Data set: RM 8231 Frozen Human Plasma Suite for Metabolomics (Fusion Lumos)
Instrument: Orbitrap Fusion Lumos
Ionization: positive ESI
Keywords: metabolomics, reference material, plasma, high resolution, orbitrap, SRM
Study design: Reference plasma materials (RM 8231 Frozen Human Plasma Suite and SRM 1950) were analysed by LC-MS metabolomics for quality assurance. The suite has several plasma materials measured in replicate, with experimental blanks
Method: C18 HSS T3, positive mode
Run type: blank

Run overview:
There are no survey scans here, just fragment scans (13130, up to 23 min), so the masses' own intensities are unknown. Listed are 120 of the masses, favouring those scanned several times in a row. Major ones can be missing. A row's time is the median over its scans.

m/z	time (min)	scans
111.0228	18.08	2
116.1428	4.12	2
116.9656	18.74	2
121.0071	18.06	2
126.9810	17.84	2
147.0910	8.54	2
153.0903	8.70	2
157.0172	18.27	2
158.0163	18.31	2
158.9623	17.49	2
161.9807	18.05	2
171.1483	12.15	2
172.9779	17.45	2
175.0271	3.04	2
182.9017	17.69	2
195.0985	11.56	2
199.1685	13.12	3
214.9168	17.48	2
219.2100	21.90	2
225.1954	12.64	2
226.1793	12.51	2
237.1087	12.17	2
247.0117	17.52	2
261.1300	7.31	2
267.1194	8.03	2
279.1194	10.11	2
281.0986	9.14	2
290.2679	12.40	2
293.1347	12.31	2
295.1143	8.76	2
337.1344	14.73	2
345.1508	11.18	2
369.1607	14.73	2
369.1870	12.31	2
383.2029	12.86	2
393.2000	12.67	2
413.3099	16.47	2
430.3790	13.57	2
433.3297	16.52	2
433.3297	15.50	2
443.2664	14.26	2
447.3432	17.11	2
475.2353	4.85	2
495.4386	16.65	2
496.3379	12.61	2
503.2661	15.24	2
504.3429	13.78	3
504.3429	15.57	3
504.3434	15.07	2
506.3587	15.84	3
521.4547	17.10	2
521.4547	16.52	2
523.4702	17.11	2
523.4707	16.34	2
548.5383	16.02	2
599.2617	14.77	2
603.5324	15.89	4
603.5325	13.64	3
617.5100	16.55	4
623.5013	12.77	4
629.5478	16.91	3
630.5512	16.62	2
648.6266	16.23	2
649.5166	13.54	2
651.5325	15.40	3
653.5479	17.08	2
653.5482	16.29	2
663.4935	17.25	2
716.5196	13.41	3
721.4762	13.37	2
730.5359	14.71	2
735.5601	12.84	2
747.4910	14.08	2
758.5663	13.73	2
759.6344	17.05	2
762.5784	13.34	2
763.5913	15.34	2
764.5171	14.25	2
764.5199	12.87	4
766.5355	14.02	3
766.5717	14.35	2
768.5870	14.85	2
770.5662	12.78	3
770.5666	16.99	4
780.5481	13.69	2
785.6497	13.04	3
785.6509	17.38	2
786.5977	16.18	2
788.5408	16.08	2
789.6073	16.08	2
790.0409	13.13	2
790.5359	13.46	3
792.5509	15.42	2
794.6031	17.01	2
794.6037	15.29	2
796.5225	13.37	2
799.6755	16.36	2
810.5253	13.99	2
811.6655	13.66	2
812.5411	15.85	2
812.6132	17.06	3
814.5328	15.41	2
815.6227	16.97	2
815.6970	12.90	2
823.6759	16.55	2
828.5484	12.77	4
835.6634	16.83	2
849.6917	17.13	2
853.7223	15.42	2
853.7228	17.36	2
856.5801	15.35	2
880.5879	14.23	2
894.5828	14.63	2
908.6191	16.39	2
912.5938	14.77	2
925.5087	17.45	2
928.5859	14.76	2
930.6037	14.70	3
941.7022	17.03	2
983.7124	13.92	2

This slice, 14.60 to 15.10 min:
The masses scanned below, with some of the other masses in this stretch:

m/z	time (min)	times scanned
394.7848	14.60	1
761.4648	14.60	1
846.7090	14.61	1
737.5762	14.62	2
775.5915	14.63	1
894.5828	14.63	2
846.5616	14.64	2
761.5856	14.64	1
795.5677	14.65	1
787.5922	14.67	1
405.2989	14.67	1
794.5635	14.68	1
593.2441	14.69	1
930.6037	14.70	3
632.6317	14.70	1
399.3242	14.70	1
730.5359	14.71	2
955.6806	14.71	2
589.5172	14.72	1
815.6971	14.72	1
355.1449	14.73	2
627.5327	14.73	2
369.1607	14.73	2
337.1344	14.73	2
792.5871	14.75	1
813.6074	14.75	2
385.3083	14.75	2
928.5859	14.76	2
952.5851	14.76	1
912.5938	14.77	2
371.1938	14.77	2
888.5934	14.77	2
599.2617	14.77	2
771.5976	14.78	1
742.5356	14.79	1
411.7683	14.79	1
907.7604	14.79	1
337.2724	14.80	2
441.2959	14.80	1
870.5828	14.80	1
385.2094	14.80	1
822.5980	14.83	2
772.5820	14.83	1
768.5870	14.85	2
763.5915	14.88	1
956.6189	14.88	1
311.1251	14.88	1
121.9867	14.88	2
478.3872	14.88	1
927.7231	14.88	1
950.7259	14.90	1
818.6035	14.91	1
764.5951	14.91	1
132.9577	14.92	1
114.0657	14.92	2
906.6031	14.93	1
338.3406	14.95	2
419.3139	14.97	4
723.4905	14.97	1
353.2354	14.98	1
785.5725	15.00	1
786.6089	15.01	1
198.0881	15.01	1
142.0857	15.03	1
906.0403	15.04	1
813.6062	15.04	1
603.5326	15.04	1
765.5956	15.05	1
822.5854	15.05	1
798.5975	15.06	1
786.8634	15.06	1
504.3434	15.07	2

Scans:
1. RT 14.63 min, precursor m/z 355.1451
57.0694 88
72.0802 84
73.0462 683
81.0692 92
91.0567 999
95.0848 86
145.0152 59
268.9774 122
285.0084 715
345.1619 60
Likely siloxane background ion.

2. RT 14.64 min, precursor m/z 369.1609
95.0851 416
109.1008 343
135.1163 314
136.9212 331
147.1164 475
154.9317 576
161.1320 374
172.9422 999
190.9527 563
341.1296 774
Neutral losses: C2H4 to 341.1296. Low-mass fragments fit 147.1164 C11H15+, 135.1163 C10H15+, 109.1008 C8H13+, 95.0851 C7H11+.

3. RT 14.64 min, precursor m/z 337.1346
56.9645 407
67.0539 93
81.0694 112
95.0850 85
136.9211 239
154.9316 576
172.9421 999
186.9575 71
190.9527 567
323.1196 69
Low-mass fragments fit 95.0850 C7H11+, 81.0694 C6H9+, 67.0539 C5H7+.

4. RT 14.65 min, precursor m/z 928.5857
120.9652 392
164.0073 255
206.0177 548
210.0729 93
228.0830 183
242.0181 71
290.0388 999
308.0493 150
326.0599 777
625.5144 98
[M+Na]+ of C47H88NO13P; a weak lead is CCCCCCCCC=CCCCCCCCC(=O)OCC(COP(=O)(O)OCCNCC1(O)OCC(O)C(O)C1O)OC(=O)CCCCCCCC=CCCCCCCCC or something close to it. Class: Glycerophospholipids.
Peak formulas, by exact mass:
  164.0073 C2H8NNaO4P+
  206.0177 C4H10NNaO5P+
  210.0729 C8H13NNaO4+
  228.0830 C8H15NNaO5+
  242.0181 C7H10NNaO5P+
  290.0388 C8H14NNaO7P+
  308.0493 C8H16NNaO8P+
  326.0599 C8H18NNaO9P+
Candidates for C47H88NO13P [M+Na]+, with the chance of each:
  0.21 CCCCCCCCC=CCCCCCCCC(=O)OCC(COP(=O)(O)OCCNCC1(O)OCC(O)C(O)C1O)OC(=O)CCCCCCCC=CCCCCCCCC
  0.79 not listed

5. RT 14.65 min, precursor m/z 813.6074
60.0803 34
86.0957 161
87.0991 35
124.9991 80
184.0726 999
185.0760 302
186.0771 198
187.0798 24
Best ion formula, uncertain: C45H86N2O8P+. Another ion of the same compound would help confirm this.
Peak formulas, by exact mass:
  86.0957 C5H12N+
  124.9991 C2H6O4P+
  184.0726 C5H15NO4P+

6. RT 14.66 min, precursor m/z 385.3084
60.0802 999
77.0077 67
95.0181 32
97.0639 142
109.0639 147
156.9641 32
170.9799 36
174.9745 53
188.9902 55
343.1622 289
Best ion formula, uncertain: C26H41O2+. The call may need more than this one scan. Some main peaks are unassigned, so the spectrum may be mixed.

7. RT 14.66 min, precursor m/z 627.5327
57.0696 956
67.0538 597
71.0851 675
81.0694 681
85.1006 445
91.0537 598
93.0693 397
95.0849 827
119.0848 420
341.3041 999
Best ion formula, uncertain: C41H71O4+.
Peak formulas, by exact mass:
  57.0696 C4H9+
  67.0538 C5H7+
  71.0851 C5H11+
  81.0694 C6H9+
  85.1006 C6H13+
  91.0537 C7H7+
  93.0693 C7H9+
  95.0849 C7H11+
  119.0848 C9H11+

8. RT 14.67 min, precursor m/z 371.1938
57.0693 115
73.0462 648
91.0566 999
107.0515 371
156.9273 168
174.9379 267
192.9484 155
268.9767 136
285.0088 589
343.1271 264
Likely metal adduct ion.

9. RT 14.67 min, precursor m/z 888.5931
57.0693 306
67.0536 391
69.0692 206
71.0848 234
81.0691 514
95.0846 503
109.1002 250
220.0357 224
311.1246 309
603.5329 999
Best ion formula, uncertain: C47H87NO12P+.
Peak formulas, by exact mass:
  57.0693 C4H9+
  67.0536 C5H7+
  69.0692 C5H9+
  71.0848 C5H11+
  81.0691 C6H9+
  95.0846 C7H11+
  109.1002 C8H13+
  220.0357 C7H11NO5P+
  311.1246 C19H19O4+

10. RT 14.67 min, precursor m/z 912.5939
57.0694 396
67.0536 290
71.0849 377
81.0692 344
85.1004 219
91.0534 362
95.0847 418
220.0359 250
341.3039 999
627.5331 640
Best ion formula, uncertain: C49H87NO12P+.
Peak formulas, by exact mass:
  57.0694 C4H9+
  67.0536 C5H7+
  71.0849 C5H11+
  81.0692 C6H9+
  85.1004 C6H13+
  91.0534 C7H7+
  95.0847 C7H11+
  220.0359 C7H11NO5P+
Candidates for C49H88NO13P [M+H-H2O]+, with the chance of each:
  0.29 CCCCCC=CCC=CCC=CCC=CCCCC(=O)OC(COC(=O)CCCCCCCCCCCCCCCCC)COP(=O)(O)OCCNCC1(O)OCC(O)C(O)C1O
  0.71 not listed

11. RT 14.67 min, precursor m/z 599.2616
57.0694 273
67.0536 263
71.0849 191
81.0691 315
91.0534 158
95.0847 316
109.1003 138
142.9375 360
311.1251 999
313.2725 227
Low-mass fragments fit 109.1003 C8H13+, 95.0847 C7H11+, 91.0534 C7H7+, 81.0691 C6H9+, 71.0849 C5H11+, 67.0536 C5H7+, 57.0694 C4H9+. Commonly read as 91.0534 (benzyl or tropylium), though other structures fit.

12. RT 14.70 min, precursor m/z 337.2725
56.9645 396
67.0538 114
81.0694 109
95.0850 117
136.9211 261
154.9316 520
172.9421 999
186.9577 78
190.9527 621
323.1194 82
The ion is C21H37O3+. Some main peaks are unassigned, so the spectrum may be mixed.

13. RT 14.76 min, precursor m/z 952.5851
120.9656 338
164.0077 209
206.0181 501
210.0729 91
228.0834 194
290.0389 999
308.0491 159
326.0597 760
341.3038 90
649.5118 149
[M+Na]+ of C49H88NO13P; a weak lead is CCCCCC=CCC=CCC=CCC=CCCCC(=O)OC(COC(=O)CCCCCCCCCCCCCCCCC)COP(=O)(O)OCCNCC1(O)OCC(O)C(O)C1O or something close to it.
Peak formulas, by exact mass:
  164.0077 C2H8NNaO4P+
  206.0181 C4H10NNaO5P+
  210.0729 C8H13NNaO4+
  228.0834 C8H15NNaO5+
  290.0389 C8H14NNaO7P+
  308.0491 C8H16NNaO8P+
  326.0597 C8H18NNaO9P+
  341.3038 C21H41O3+
Candidates for C49H88NO13P [M+Na]+, with the chance of each:
  0.36 CCCCCC=CCC=CCC=CCC=CCCCC(=O)OC(COC(=O)CCCCCCCCCCCCCCCCC)COP(=O)(O)OCCNCC1(O)OCC(O)C(O)C1O
  0.03 CCCCCC=CCC=CCC=CCC=CCCCCCC(=O)OC(COC(=O)CCCCCCCCCCCCCCC)COP(=O)(O)OCCNCC1(O)OCC(O)C(O)C1O
  0.61 not listed

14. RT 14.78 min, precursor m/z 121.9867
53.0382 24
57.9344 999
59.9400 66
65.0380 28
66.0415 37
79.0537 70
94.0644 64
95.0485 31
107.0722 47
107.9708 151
Unknown.

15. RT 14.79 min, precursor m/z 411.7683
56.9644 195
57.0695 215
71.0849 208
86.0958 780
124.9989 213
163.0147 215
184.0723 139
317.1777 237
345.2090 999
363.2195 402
Low-mass fragments fit 86.0958 C5H12N+, 71.0849 C5H11+, 57.0695 C4H9+.

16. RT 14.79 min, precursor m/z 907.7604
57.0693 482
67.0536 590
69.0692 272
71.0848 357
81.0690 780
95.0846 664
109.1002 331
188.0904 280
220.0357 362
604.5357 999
Low-mass fragments fit 109.1002 C8H13+, 95.0846 C7H11+, 81.0690 C6H9+, 71.0848 C5H11+, 69.0692 C5H9+, 67.0536 C5H7+, 57.0693 C4H9+.

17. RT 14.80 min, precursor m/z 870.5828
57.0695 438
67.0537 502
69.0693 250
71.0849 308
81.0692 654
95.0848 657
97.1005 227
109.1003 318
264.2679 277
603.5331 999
Best ion formula, uncertain: C47H85NO11P+. Another ion of the same compound would help confirm this.
Peak formulas, by exact mass:
  57.0695 C4H9+
  67.0537 C5H7+
  69.0693 C5H9+
  71.0849 C5H11+
  81.0692 C6H9+
  95.0848 C7H11+
  97.1005 C7H13+
  109.1003 C8H13+
  603.5331 C42H69NO+•

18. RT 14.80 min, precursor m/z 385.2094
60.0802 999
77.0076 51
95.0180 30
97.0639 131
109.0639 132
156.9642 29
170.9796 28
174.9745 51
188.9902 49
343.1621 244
Neutral losses: C3H6 to 343.1621. Low-mass fragments fit 109.0639 C7H9O+, 97.0639 C6H9O+, 60.0802 C3H10N+. Ranked ion formulas (unconfirmed): C22H29N2O4+, score 0.09.

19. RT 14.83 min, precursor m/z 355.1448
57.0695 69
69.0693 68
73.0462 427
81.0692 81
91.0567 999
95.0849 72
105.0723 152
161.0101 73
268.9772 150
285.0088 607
Likely siloxane background ion.

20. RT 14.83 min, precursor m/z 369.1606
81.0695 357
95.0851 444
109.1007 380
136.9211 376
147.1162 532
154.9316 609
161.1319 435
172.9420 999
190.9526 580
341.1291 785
Neutral losses: C2H4 to 341.1291. Low-mass fragments fit 161.1319 C12H17+, 147.1162 C11H15+, 109.1007 C8H13+, 95.0851 C7H11+, 81.0695 C6H9+.

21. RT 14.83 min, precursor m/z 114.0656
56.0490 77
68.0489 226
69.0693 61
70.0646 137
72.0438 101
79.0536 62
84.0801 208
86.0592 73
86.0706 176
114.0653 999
C4H8N3O+; most likely C4H7N3O as [M+H]+. No structure assigned.

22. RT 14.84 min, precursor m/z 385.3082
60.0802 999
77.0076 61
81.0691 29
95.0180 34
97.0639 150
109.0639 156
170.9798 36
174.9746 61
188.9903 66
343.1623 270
Low-mass fragments fit 109.0639 C7H9O+, 97.0639 C6H9O+, 60.0802 C3H10N+.

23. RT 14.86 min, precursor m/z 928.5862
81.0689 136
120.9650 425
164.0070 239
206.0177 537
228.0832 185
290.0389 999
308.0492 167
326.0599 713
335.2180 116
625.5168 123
[M+Na]+ of C47H88NO13P; a weak lead is CCCCCCCCC=CCCCCCCCC(=O)OCC(COP(=O)(O)OCCNCC1(O)OCC(O)C(O)C1O)OC(=O)CCCCCCCC=CCCCCCCCC or something close to it. Class: Glycerophospholipids.
Peak formulas, by exact mass:
  81.0689 C6H9+
  164.0070 C2H8NNaO4P+
  206.0177 C4H10NNaO5P+
  228.0832 C8H15NNaO5+
  290.0389 C8H14NNaO7P+
  308.0492 C8H16NNaO8P+
  326.0599 C8H18NNaO9P+
  335.2180 C18H32NaO4+
  625.5168 C41H69O4+
Candidates for C47H88NO13P [M+Na]+, with the chance of each:
  0.21 CCCCCCCCC=CCCCCCCCC(=O)OCC(COP(=O)(O)OCCNCC1(O)OCC(O)C(O)C1O)OC(=O)CCCCCCCC=CCCCCCCCC
  0.79 not listed

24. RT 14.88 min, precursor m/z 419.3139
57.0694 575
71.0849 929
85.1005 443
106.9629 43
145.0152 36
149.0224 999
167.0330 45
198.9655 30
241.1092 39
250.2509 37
Ranked ion formulas (unconfirmed): C26H43O4+, score 0.88. The first would be C26H42O4 as [M+H]+. Under C26H43O4+: assigned product ions: 167.0330 C8H7O4+, 149.0224 C8H5O3+, 85.1005 C6H13+, 71.0849 C5H11+, 57.0694 C4H9+. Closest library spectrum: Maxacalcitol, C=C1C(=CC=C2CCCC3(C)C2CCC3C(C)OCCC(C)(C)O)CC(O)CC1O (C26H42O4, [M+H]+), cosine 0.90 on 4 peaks; too weak to name it. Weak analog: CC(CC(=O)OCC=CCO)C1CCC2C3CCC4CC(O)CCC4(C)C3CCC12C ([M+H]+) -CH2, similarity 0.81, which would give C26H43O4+.

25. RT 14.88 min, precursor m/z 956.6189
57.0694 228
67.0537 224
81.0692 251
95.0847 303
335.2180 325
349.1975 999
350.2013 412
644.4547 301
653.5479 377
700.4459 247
Best ion formula, uncertain: C51H91NO13P+.
Peak formulas, by exact mass:
  57.0694 C4H9+
  67.0537 C5H7+
  81.0692 C6H9+
  95.0847 C7H11+
  349.1975 C20H29O5+
  653.5479 C43H73O4+

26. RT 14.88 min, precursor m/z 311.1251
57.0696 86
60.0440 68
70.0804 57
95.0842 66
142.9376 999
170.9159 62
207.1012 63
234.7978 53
Best ion formula, uncertain: C17H20NaO4+. Possibly formed in the source. Some main peaks are unassigned, so the spectrum may be mixed.

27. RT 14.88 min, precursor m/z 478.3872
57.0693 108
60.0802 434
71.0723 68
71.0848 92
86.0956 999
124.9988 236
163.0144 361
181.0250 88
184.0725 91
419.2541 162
Low-mass fragments fit 86.0956 C5H12N+, 71.0848 C5H11+, 60.0802 C3H10N+, 57.0693 C4H9+.

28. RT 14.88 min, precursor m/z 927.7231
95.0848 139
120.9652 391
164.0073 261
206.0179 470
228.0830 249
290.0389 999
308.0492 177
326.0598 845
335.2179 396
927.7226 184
Best ion formula, uncertain: C55H100NaO9+. This scan alone may not settle the call.

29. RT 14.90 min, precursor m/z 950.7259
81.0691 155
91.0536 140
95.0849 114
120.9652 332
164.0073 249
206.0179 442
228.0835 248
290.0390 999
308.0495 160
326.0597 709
Low-mass fragments fit 95.0849 C7H11+, 91.0536 C7H7+, 81.0691 C6H9+.

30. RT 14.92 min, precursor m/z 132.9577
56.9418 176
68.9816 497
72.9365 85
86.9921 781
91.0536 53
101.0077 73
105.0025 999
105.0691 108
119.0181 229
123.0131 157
Not annotated.

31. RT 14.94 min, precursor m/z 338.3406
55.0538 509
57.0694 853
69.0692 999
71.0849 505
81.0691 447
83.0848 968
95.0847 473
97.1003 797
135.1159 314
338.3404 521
C22H44NO+; most likely C22H43NO as [M+H]+. No structure assigned. Class: Fatty Acyls.
Peak formulas, by exact mass:
  55.0538 C4H7+
  57.0694 C4H9+
  69.0692 C5H9+
  71.0849 C5H11+
  81.0691 C6H9+
  83.0848 C6H11+
  95.0847 C7H11+
  97.1003 C7H13+
  135.1159 C10H15+
  338.3404 C22H44NO+ (precursor)

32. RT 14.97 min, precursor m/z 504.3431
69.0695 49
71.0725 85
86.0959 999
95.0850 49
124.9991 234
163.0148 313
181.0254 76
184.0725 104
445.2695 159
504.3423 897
Best ion formula, uncertain: C26H51NO6P+. Class: Glycerophospholipids.
Peak formulas, by exact mass:
  69.0695 C5H9+
  86.0959 C5H12N+
  95.0850 C7H11+
  124.9991 C2H6O4P+
  163.0148 C5H8O4P+
  181.0254 C5H10O5P+
  184.0725 C5H15NO4P+
  445.2695 C23H42O6P+ (C3H9N lost)
  504.3423 C26H51NO6P+ (precursor)

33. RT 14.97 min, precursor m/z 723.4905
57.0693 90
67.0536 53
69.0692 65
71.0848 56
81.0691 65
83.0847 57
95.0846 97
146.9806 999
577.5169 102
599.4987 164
Best ion formula, uncertain: C39H73NaO8P+. Another ion of the same compound would help confirm this.
Peak formulas, by exact mass:
  57.0693 C4H9+
  67.0536 C5H7+
  69.0692 C5H9+
  71.0848 C5H11+
  81.0691 C6H9+
  83.0847 C6H11+
  95.0846 C7H11+
  146.9806 C2H5NaO4P+
  577.5169 C37H69O4+
  599.4987 C37H68NaO4+

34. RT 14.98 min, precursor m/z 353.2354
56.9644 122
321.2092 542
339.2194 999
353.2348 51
Neutral losses: CH4O to 321.2092. Ranked ion formulas (unconfirmed): C18H33N4OS+, score 0.50.

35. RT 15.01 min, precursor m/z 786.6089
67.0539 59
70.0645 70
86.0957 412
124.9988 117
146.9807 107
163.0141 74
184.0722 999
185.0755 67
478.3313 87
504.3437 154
Low-mass fragments fit 86.0957 C5H12N+, 70.0645 C4H8N+, 67.0539 C5H7+.

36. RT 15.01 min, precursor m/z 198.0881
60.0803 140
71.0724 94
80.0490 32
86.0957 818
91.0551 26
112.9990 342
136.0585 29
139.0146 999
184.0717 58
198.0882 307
The ion is C6H17NO4P+.
Peak formulas, by exact mass:
  60.0803 C3H10N+
  86.0957 C5H12N+
  112.9990 CH6O4P+ (C5H11N lost)
  139.0146 C3H8O4P+ (C3H9N lost)
  184.0717 C5H15NO4P+ (CH2 lost)
  198.0882 C6H17NO4P+ (precursor)

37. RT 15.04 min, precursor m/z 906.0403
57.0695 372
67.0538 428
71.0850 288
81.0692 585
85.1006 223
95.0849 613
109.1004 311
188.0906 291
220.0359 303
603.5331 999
Low-mass fragments fit 109.1004 C8H13+, 95.0849 C7H11+, 85.1006 C6H13+, 81.0692 C6H9+, 71.0850 C5H11+, 67.0538 C5H7+, 57.0695 C4H9+.

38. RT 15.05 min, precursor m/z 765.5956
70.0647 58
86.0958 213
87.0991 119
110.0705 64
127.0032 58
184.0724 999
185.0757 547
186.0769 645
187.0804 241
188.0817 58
Low-mass fragments fit 110.0705 C5H8N3+, 86.0958 C5H12N+, 70.0647 C4H8N+.

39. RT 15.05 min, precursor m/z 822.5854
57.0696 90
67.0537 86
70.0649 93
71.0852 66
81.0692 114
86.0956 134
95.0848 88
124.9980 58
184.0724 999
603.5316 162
Low-mass fragments fit 95.0848 C7H11+, 86.0956 C5H12N+, 81.0692 C6H9+, 71.0852 C5H11+, 70.0649 C4H8N+, 67.0537 C5H7+, 57.0696 C4H9+.

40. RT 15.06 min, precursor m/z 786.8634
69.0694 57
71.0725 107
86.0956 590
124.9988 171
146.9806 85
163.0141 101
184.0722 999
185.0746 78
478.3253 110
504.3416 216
Low-mass fragments fit 86.0956 C5H12N+, 69.0694 C5H9+.

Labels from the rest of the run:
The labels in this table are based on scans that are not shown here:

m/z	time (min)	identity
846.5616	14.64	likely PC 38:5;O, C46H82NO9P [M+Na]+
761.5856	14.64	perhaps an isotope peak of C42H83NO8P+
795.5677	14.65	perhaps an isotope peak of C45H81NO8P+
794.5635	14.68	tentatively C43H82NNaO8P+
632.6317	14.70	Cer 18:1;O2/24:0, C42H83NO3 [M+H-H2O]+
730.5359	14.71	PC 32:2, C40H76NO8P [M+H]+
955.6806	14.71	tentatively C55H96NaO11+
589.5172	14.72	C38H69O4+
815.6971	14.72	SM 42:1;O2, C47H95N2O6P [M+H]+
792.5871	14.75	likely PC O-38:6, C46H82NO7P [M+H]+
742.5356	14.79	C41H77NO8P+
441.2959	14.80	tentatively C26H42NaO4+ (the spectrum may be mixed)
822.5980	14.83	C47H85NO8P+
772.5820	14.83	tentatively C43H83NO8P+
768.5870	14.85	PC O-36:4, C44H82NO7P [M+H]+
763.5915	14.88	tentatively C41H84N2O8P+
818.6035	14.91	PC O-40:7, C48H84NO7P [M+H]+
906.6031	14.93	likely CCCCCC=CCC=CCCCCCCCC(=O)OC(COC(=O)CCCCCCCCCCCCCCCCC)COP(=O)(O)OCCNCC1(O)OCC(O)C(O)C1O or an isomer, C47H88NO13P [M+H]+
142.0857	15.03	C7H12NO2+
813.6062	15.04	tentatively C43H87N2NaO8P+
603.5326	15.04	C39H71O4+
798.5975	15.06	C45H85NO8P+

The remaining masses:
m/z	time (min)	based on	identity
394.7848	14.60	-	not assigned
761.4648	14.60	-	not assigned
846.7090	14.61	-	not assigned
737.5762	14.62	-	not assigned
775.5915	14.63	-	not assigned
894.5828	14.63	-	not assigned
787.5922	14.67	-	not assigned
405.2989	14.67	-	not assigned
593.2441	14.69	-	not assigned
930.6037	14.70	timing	probably [M+H]+ of the molecule that gives 952.5851 (C49H88NO13P)
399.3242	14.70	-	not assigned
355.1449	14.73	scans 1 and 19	probably a siloxane background ion
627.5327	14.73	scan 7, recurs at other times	tentatively C41H71O4+ (perhaps background, or a peak's tail)
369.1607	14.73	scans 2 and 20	not assigned
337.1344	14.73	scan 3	not assigned
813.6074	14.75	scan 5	tentatively C45H86N2O8P+
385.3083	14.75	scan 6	tentatively C26H41O2+ (the spectrum may be mixed)
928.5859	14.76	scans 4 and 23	tentatively CCCCCCCCC=CCCCCCCCC(=O)OCC(COP(=O)(O)OCCNCC1(O)OCC(O)C(O)C1O)OC(=O)CCCCCCCC=CCCCCCCCC or an isomer, C47H88NO13P [M+Na]+
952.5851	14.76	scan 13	tentatively CCCCCC=CCC=CCC=CCC=CCCCC(=O)OC(COC(=O)CCCCCCCCCCCCCCCCC)COP(=O)(O)OCCNCC1(O)OCC(O)C(O)C1O or an isomer, C49H88NO13P [M+Na]+
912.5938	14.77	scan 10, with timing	probably [M+H-H2O]+ of the molecule that gives 952.5851 (C49H88NO13P)
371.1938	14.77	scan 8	probably a metal adduct ion
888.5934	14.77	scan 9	tentatively C47H87NO12P+
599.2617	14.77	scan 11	not assigned
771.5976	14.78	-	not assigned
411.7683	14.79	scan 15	not assigned
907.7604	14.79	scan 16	not assigned
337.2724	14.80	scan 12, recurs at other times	probably C21H37O3+ (the spectrum may be mixed) (perhaps background, or a peak's tail)
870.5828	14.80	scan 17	tentatively C47H85NO11P+
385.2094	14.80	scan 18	not assigned
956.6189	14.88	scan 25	tentatively C51H91NO13P+
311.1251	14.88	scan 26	tentatively C17H20NaO4+ (the spectrum may be mixed)
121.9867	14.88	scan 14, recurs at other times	not assigned (perhaps background, or a peak's tail)
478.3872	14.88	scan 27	not assigned
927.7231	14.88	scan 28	tentatively C55H100NaO9+
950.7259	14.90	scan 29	not assigned
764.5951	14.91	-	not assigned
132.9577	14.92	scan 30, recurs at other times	not assigned (perhaps background, or a peak's tail)
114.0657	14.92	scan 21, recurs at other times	probably C4H7N3O [M+H]+ (perhaps background, or a peak's tail)
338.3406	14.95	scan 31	probably C22H43NO [M+H]+
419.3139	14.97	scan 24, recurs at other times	not assigned (perhaps background, or a peak's tail)
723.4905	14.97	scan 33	tentatively C39H73NaO8P+
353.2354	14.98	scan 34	not assigned
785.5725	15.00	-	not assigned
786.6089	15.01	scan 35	not assigned
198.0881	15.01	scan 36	C6H17NO4P+
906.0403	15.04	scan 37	not assigned
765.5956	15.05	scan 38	not assigned
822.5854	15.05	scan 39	not assigned
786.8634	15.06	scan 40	not assigned
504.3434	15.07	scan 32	tentatively C26H51NO6P+

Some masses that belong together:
- At 14.76 min, 3 masses probably come from one molecule, tentatively CCCCCC=CCC=CCC=CCC=CCCCC(=O)OC(COC(=O)CCCCCCCCCCCCCCCCC)COP(=O)(O)OCCNCC1(O)OCC(O)C(O)C1O or an isomer (C49H88NO13P): 952.5851 [M+Na]+, 930.6037 [M+H]+ and 912.5938 [M+H-H2O]+.